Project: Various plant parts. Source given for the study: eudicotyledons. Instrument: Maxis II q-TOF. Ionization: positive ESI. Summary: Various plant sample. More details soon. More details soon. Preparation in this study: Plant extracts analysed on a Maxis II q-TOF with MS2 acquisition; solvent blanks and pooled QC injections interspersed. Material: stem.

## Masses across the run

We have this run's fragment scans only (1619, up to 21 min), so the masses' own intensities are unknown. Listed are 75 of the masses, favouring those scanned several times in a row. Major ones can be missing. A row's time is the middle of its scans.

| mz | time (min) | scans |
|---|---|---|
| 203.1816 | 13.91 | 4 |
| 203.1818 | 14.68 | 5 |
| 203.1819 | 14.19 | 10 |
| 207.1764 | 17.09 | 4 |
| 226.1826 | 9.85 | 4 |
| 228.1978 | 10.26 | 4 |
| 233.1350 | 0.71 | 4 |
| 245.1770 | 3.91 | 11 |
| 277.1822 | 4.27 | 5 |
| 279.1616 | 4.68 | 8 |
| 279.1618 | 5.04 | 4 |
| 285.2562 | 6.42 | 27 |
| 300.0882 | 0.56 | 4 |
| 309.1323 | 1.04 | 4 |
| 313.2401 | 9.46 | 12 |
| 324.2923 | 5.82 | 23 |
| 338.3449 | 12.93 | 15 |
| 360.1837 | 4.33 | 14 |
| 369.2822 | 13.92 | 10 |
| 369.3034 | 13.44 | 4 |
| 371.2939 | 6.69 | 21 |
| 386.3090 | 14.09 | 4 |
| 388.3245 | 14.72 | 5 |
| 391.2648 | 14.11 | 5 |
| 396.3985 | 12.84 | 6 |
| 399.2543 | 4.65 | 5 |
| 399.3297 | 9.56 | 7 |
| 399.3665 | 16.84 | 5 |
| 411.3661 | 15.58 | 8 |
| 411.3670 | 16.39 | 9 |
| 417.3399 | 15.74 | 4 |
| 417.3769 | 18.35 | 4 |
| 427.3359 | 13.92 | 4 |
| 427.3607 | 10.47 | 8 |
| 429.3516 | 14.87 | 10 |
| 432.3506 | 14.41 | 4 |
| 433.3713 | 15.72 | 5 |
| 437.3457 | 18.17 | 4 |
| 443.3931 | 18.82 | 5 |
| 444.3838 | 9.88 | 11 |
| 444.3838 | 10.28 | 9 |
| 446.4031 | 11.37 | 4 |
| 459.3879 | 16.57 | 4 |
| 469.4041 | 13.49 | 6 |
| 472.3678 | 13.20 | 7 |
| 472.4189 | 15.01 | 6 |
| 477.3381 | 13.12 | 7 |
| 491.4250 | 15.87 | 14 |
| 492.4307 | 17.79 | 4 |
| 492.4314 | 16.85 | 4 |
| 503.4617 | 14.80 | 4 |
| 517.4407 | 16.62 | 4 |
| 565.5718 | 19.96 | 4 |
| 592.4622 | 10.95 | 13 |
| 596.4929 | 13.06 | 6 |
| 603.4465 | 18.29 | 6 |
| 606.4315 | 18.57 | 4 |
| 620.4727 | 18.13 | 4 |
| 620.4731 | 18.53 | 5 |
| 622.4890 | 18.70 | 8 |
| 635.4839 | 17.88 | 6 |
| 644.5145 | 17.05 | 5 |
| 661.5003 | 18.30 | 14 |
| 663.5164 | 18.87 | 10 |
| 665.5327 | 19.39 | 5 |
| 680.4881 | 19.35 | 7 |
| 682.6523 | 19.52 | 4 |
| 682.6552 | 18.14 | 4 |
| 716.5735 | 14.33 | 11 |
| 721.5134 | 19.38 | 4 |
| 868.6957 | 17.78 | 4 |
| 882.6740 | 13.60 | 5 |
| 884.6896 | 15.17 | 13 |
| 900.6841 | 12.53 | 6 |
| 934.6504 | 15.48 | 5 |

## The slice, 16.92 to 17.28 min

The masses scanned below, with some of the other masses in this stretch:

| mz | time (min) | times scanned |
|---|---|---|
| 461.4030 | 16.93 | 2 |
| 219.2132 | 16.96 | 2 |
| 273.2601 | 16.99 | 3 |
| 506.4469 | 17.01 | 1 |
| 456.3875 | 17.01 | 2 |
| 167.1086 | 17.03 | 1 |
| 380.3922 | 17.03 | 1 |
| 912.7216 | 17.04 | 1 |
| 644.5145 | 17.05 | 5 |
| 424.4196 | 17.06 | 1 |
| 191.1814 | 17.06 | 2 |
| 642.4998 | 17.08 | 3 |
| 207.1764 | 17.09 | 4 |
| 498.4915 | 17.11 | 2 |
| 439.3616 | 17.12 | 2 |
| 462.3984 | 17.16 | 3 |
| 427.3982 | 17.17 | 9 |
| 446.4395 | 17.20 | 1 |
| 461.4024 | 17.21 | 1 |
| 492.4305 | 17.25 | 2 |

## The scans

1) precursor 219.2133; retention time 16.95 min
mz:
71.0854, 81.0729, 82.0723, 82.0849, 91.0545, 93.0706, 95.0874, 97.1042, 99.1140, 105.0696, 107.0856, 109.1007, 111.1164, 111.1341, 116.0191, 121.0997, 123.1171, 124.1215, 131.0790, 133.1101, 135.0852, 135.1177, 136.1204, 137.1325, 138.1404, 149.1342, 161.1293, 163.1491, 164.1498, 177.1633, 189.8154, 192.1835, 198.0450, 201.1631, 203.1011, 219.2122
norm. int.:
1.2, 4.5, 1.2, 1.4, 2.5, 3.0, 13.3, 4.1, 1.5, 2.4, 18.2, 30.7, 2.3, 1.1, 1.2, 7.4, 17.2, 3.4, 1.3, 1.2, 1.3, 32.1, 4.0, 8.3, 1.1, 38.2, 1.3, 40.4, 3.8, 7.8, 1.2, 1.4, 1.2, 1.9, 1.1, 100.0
Composition C16H27+; not identified further.
Peak assignments: 219.2122 precursor; 177.1633 C13H21+; 163.1491 C12H19+; 137.1325 C10H17+; 135.1177 C10H15+; 123.1171 C9H15+; 111.1164 C8H15+; 109.1007 C8H13+; 107.0856 C8H11+; 105.0696 C8H9+; 93.0706 C7H9+; 91.0545 C7H7+

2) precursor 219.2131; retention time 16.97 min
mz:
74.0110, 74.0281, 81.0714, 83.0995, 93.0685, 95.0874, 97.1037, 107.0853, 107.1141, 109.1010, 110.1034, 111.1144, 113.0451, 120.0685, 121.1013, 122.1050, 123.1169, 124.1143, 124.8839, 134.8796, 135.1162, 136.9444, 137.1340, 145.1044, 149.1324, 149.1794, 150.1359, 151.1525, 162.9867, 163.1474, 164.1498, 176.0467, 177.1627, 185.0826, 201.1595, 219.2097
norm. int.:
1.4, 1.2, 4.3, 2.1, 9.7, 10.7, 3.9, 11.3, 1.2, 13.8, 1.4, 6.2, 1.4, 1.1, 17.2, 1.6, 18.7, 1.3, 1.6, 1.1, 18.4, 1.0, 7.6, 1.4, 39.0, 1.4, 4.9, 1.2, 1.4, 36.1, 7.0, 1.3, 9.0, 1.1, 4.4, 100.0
Composition C16H27+; not identified further.
Peak assignments: 219.2097 precursor; 177.1627 C13H21+; 163.1474 C12H19+; 137.1340 C10H17+; 135.1162 C10H15+; 123.1169 C9H15+; 109.1010 C8H13+; 107.0853 C8H11+; 93.0685 C7H9+; 81.0714 C6H9+

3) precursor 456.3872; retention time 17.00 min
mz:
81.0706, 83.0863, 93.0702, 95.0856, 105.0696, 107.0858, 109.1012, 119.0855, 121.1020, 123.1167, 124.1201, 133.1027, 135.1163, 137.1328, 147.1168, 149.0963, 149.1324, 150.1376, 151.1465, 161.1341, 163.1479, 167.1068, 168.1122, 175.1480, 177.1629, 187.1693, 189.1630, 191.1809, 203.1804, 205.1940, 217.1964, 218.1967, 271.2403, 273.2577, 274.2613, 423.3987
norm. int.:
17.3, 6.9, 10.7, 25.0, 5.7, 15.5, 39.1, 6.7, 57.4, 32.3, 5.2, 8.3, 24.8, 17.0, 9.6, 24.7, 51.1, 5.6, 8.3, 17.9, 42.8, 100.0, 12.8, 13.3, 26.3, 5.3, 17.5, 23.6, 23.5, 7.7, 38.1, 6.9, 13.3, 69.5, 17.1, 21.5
Ion C30H50NO2+, likely [M+NH4]+ of C30H46O2; structure open. Class: Prenol lipids.
Peak assignments: 273.2577 C20H33+; 271.2403 C20H31+; 217.1964 C16H25+; 205.1940 C15H25+; 203.1804 C15H23+; 191.1809 C14H23+; 189.1630 C14H21+; 187.1693 C11H23O2+; 177.1629 C13H21+; 175.1480 C13H19+; 167.1068 C10H15O2+; 163.1479 C12H19+; 151.1465 C11H19+; 149.0963 C10H13O+; 147.1168 C11H15+; 137.1328 C10H17+; 135.1163 C10H15+; 133.1027 C10H13+; 123.1167 C9H15+; 119.0855 C9H11+; 109.1012 C8H13+; 107.0858 C8H11+; 105.0696 C8H9+; 95.0856 C7H11+; 93.0702 C7H9+; 83.0863 C6H11+; 81.0706 C6H9+

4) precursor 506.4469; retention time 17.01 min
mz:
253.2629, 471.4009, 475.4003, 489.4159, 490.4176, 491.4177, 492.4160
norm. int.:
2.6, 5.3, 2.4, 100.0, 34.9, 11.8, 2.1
Precursor loses NH3 to 489.4159. Tentative formulas, best first: C28H60NO6+, score 0.17.

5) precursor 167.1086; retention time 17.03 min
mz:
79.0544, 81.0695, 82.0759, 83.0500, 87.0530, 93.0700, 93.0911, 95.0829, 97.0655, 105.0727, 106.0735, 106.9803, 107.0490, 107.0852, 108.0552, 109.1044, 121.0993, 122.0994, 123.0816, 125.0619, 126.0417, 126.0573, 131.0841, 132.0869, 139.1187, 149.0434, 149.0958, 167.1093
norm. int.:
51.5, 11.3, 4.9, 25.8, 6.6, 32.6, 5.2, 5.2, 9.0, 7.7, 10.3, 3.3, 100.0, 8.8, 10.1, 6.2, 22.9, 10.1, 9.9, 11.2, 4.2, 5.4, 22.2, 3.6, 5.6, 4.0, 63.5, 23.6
Composition C10H15O2+; not identified further.
Peak assignments: 149.0958 C10H13O+; 131.0841 C10H11+; 123.0816 C8H11O+; 107.0852 C8H11+; 107.0490 C7H7O+; 97.0655 C6H9O+; 93.0700 C7H9+; 83.0500 C5H7O+; 81.0695 C6H9+; 79.0544 C6H7+

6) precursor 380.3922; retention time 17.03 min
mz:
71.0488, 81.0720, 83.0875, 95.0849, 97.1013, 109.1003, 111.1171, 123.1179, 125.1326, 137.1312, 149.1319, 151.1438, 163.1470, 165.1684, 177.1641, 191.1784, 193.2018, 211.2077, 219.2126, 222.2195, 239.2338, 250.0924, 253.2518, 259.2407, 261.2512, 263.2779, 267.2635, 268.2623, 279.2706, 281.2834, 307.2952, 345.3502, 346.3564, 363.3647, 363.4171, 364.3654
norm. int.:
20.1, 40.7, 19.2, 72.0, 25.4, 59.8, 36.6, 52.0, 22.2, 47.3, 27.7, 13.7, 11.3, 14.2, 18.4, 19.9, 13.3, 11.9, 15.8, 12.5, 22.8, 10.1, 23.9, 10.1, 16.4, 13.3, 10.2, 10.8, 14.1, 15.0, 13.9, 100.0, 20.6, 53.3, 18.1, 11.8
Composition C25H50NO+; not identified further.
Peak assignments: 363.3647 C25H47O+; 345.3502 C25H45+; 307.2952 C21H39O+; 281.2834 C19H37O+; 279.2706 C19H35O+; 268.2623 C17H34NO+; 253.2518 C17H33O+; 239.2338 C16H31O+; 222.2195 C15H28N+; 211.2077 C14H27O+; 191.1784 C14H23+; 177.1641 C13H21+; 163.1470 C12H19+; 137.1312 C10H17+; 125.1326 C9H17+; 123.1179 C9H15+; 111.1171 C8H15+; 109.1003 C8H13+; 97.1013 C7H13+; 95.0849 C7H11+; 71.0488 C4H7O+

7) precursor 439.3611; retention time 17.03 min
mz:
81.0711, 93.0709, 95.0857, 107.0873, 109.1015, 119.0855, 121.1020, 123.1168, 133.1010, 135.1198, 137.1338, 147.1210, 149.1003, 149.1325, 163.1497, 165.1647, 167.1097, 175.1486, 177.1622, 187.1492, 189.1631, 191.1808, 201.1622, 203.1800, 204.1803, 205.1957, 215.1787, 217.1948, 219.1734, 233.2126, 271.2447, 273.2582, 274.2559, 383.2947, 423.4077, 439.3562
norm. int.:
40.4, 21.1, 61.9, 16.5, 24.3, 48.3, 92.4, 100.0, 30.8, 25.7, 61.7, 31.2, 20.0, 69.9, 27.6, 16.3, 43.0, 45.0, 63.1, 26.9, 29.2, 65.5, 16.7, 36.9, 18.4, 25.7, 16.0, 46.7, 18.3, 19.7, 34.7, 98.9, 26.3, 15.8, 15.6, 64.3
Best ion formula, uncertain: C30H47O2+.
Peak assignments: 439.3562 precursor; 383.2947 C26H39O2+; 273.2582 C20H33+; 271.2447 C20H31+; 219.1734 C15H23O+; 217.1948 C16H25+; 215.1787 C16H23+; 205.1957 C15H25+; 203.1800 C15H23+; 201.1622 C15H21+; 191.1808 C14H23+; 189.1631 C14H21+; 187.1492 C14H19+; 177.1622 C13H21+; 175.1486 C13H19+; 165.1647 C12H21+; 163.1497 C12H19+; 137.1338 C10H17+; 133.1010 C10H13+; 123.1168 C9H15+; 119.0855 C9H11+; 109.1015 C8H13+; 95.0857 C7H11+; 93.0709 C7H9+; 81.0711 C6H9+

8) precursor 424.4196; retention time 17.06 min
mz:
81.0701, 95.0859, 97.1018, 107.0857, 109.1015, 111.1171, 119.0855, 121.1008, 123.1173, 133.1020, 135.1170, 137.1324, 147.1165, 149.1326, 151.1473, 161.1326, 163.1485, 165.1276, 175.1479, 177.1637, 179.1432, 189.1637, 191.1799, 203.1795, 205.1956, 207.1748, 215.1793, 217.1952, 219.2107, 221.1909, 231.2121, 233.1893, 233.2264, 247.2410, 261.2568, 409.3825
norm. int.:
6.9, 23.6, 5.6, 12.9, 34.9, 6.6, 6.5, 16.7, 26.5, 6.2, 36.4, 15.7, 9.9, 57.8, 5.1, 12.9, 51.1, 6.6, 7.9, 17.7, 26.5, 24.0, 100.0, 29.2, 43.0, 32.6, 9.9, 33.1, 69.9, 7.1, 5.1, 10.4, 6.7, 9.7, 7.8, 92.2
Small ions: 163.1485 C12H19+, 135.1170 C10H15+, 123.1173 C9H15+, 111.1171 C8H15+, 109.1015 C8H13+, 97.1018 C7H13+, 95.0859 C7H11+.

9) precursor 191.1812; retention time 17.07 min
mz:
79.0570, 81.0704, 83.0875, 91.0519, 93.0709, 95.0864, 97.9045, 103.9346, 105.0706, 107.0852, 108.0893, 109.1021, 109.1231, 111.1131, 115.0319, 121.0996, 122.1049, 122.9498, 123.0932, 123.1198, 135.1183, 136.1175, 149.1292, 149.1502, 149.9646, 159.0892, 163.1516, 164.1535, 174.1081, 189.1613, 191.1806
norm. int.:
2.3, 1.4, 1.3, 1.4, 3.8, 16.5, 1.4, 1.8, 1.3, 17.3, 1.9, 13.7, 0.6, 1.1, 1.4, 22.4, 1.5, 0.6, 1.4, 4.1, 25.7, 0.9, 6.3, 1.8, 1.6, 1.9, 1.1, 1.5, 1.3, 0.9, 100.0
Composition C14H23+; not identified further.
Peak assignments: 191.1806 precursor; 135.1183 C10H15+; 109.1021 C8H13+; 107.0852 C8H11+; 105.0706 C8H9+; 95.0864 C7H11+; 93.0709 C7H9+; 81.0704 C6H9+

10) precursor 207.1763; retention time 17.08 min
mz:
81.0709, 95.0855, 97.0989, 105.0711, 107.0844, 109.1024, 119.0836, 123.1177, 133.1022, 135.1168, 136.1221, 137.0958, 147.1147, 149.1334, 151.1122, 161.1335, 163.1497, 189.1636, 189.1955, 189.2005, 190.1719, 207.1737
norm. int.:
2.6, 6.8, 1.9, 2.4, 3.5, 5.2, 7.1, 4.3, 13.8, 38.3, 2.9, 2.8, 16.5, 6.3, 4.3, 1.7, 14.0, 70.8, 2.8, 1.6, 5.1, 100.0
Composition C14H23O+; not identified further.
Peak assignments: 207.1737 precursor; 189.1636 C14H21+; 163.1497 C12H19+; 151.1122 C10H15O+; 147.1147 C11H15+; 137.0958 C9H13O+; 135.1168 C10H15+; 133.1022 C10H13+; 123.1177 C9H15+; 119.0836 C9H11+; 109.1024 C8H13+; 107.0844 C8H11+; 95.0855 C7H11+

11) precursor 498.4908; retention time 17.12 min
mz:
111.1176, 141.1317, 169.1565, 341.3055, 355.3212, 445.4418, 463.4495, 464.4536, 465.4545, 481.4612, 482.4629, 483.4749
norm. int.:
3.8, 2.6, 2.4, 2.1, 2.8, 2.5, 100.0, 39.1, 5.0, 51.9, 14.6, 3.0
Tentatively 16-oxohentriacontanoic acid, CCCCCCCCCCCCCCCC(=O)CCCCCCCCCCCCCCC(=O)O or a related isomer (C31H60O3, [M+NH4]+). Class: Fatty Acyls.
Peak assignments: 481.4612 C31H61O3+; 463.4495 C31H59O2+

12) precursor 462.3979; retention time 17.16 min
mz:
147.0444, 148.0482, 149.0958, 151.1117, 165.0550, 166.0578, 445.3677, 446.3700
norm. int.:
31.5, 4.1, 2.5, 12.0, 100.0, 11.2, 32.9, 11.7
Best ion formula, uncertain: C29H52NO3+. A better scan would help confirm this.
Peak assignments: 445.3677 C29H49O3+; 165.0550 C9H9O3+; 151.1117 C10H15O+; 147.0444 C9H7O2+

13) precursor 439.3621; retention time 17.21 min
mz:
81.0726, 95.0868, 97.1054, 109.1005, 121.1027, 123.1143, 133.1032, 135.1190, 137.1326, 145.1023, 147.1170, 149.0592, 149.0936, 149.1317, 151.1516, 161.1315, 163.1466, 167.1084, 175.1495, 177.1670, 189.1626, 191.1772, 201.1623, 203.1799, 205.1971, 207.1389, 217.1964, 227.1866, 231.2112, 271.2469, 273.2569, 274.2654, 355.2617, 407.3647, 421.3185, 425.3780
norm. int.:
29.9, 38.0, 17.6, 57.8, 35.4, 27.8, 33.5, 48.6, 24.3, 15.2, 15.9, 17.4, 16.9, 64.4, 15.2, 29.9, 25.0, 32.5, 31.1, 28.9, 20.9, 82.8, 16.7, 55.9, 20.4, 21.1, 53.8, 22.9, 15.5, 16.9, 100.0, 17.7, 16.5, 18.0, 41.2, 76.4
Composition C30H47O2+; not identified further. A better scan would help confirm this.
Peak assignments: 355.2617 C24H35O2+; 273.2569 C20H33+; 231.2112 C17H27+; 217.1964 C16H25+; 207.1389 C13H19O2+; 205.1971 C15H25+; 203.1799 C15H23+; 201.1623 C15H21+; 191.1772 C14H23+; 189.1626 C14H21+; 175.1495 C13H19+; 163.1466 C12H19+; 161.1315 C12H17+; 149.0592 C9H9O2+; 147.1170 C11H15+; 145.1023 C11H13+; 137.1326 C10H17+; 109.1005 C8H13+; 95.0868 C7H11+

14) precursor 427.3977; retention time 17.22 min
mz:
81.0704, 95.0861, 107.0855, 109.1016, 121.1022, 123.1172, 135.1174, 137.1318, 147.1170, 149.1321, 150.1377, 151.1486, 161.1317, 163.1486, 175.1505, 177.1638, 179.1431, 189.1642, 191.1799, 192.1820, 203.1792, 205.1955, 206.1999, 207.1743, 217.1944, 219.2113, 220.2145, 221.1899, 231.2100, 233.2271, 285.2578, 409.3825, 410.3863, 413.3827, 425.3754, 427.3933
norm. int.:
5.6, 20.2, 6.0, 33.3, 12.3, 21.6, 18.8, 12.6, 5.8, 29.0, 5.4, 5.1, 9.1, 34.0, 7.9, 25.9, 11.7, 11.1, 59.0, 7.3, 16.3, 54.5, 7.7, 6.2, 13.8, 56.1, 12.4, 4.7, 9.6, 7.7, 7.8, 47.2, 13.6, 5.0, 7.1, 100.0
Best ion formula, uncertain: C30H51O+. A better scan would help confirm this.
Peak assignments: 427.3933 precursor; 409.3825 C30H49+; 285.2578 C21H33+; 233.2271 C17H29+; 231.2100 C17H27+; 221.1899 C15H25O+; 219.2113 C16H27+; 217.1944 C16H25+; 207.1743 C14H23O+; 205.1955 C15H25+; 203.1792 C15H23+; 191.1799 C14H23+; 189.1642 C14H21+; 179.1431 C12H19O+; 177.1638 C13H21+; 163.1486 C12H19+; 161.1317 C12H17+; 151.1486 C11H19+; 147.1170 C11H15+; 137.1318 C10H17+; 135.1174 C10H15+; 123.1172 C9H15+; 109.1016 C8H13+; 107.0855 C8H11+; 95.0861 C7H11+; 81.0704 C6H9+

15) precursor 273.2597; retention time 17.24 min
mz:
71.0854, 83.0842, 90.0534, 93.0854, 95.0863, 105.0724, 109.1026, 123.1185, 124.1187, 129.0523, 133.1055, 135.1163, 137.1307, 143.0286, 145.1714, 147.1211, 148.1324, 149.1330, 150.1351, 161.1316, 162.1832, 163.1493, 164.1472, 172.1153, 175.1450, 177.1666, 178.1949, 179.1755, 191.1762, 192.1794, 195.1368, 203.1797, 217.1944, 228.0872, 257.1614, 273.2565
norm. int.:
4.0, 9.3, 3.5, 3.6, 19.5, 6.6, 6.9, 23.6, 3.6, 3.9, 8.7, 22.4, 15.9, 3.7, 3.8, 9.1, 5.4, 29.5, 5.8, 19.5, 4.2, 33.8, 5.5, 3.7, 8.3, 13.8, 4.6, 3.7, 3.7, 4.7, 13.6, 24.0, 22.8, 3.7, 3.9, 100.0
Composition C20H33+; not identified further.
Peak assignments: 273.2565 precursor; 217.1944 C16H25+; 203.1797 C15H23+; 163.1493 C12H19+; 161.1316 C12H17+; 137.1307 C10H17+; 135.1163 C10H15+; 109.1026 C8H13+; 95.0863 C7H11+; 83.0842 C6H11+; 71.0854 C5H11+

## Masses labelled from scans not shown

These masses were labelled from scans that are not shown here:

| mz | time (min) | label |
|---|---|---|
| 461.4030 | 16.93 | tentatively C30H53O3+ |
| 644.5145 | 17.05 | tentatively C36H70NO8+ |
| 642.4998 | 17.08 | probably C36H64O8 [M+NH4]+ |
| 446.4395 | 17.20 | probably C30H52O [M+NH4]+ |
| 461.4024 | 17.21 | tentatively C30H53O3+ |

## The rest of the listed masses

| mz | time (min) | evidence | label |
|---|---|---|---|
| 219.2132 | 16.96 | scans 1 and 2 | C16H27+ |
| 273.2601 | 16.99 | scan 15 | C20H33+ |
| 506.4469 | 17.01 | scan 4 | unknown |
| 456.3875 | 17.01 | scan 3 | probably C30H46O2 [M+NH4]+ |
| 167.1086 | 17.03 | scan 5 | C10H15O2+ |
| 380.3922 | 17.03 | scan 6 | C25H50NO+ |
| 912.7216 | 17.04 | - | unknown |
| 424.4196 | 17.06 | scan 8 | unknown |
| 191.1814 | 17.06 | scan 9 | C14H23+ |
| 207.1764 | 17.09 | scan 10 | C14H23O+ |
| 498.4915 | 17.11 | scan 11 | tentatively 16-oxohentriacontanoic acid or an isomer, C31H60O3 [M+NH4]+ |
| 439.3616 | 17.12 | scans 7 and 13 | tentatively C30H47O2+ |
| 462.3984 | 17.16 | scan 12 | tentatively C29H52NO3+ |
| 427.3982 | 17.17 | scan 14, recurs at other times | tentatively C30H51O+ (perhaps background, or a peak's tail) |
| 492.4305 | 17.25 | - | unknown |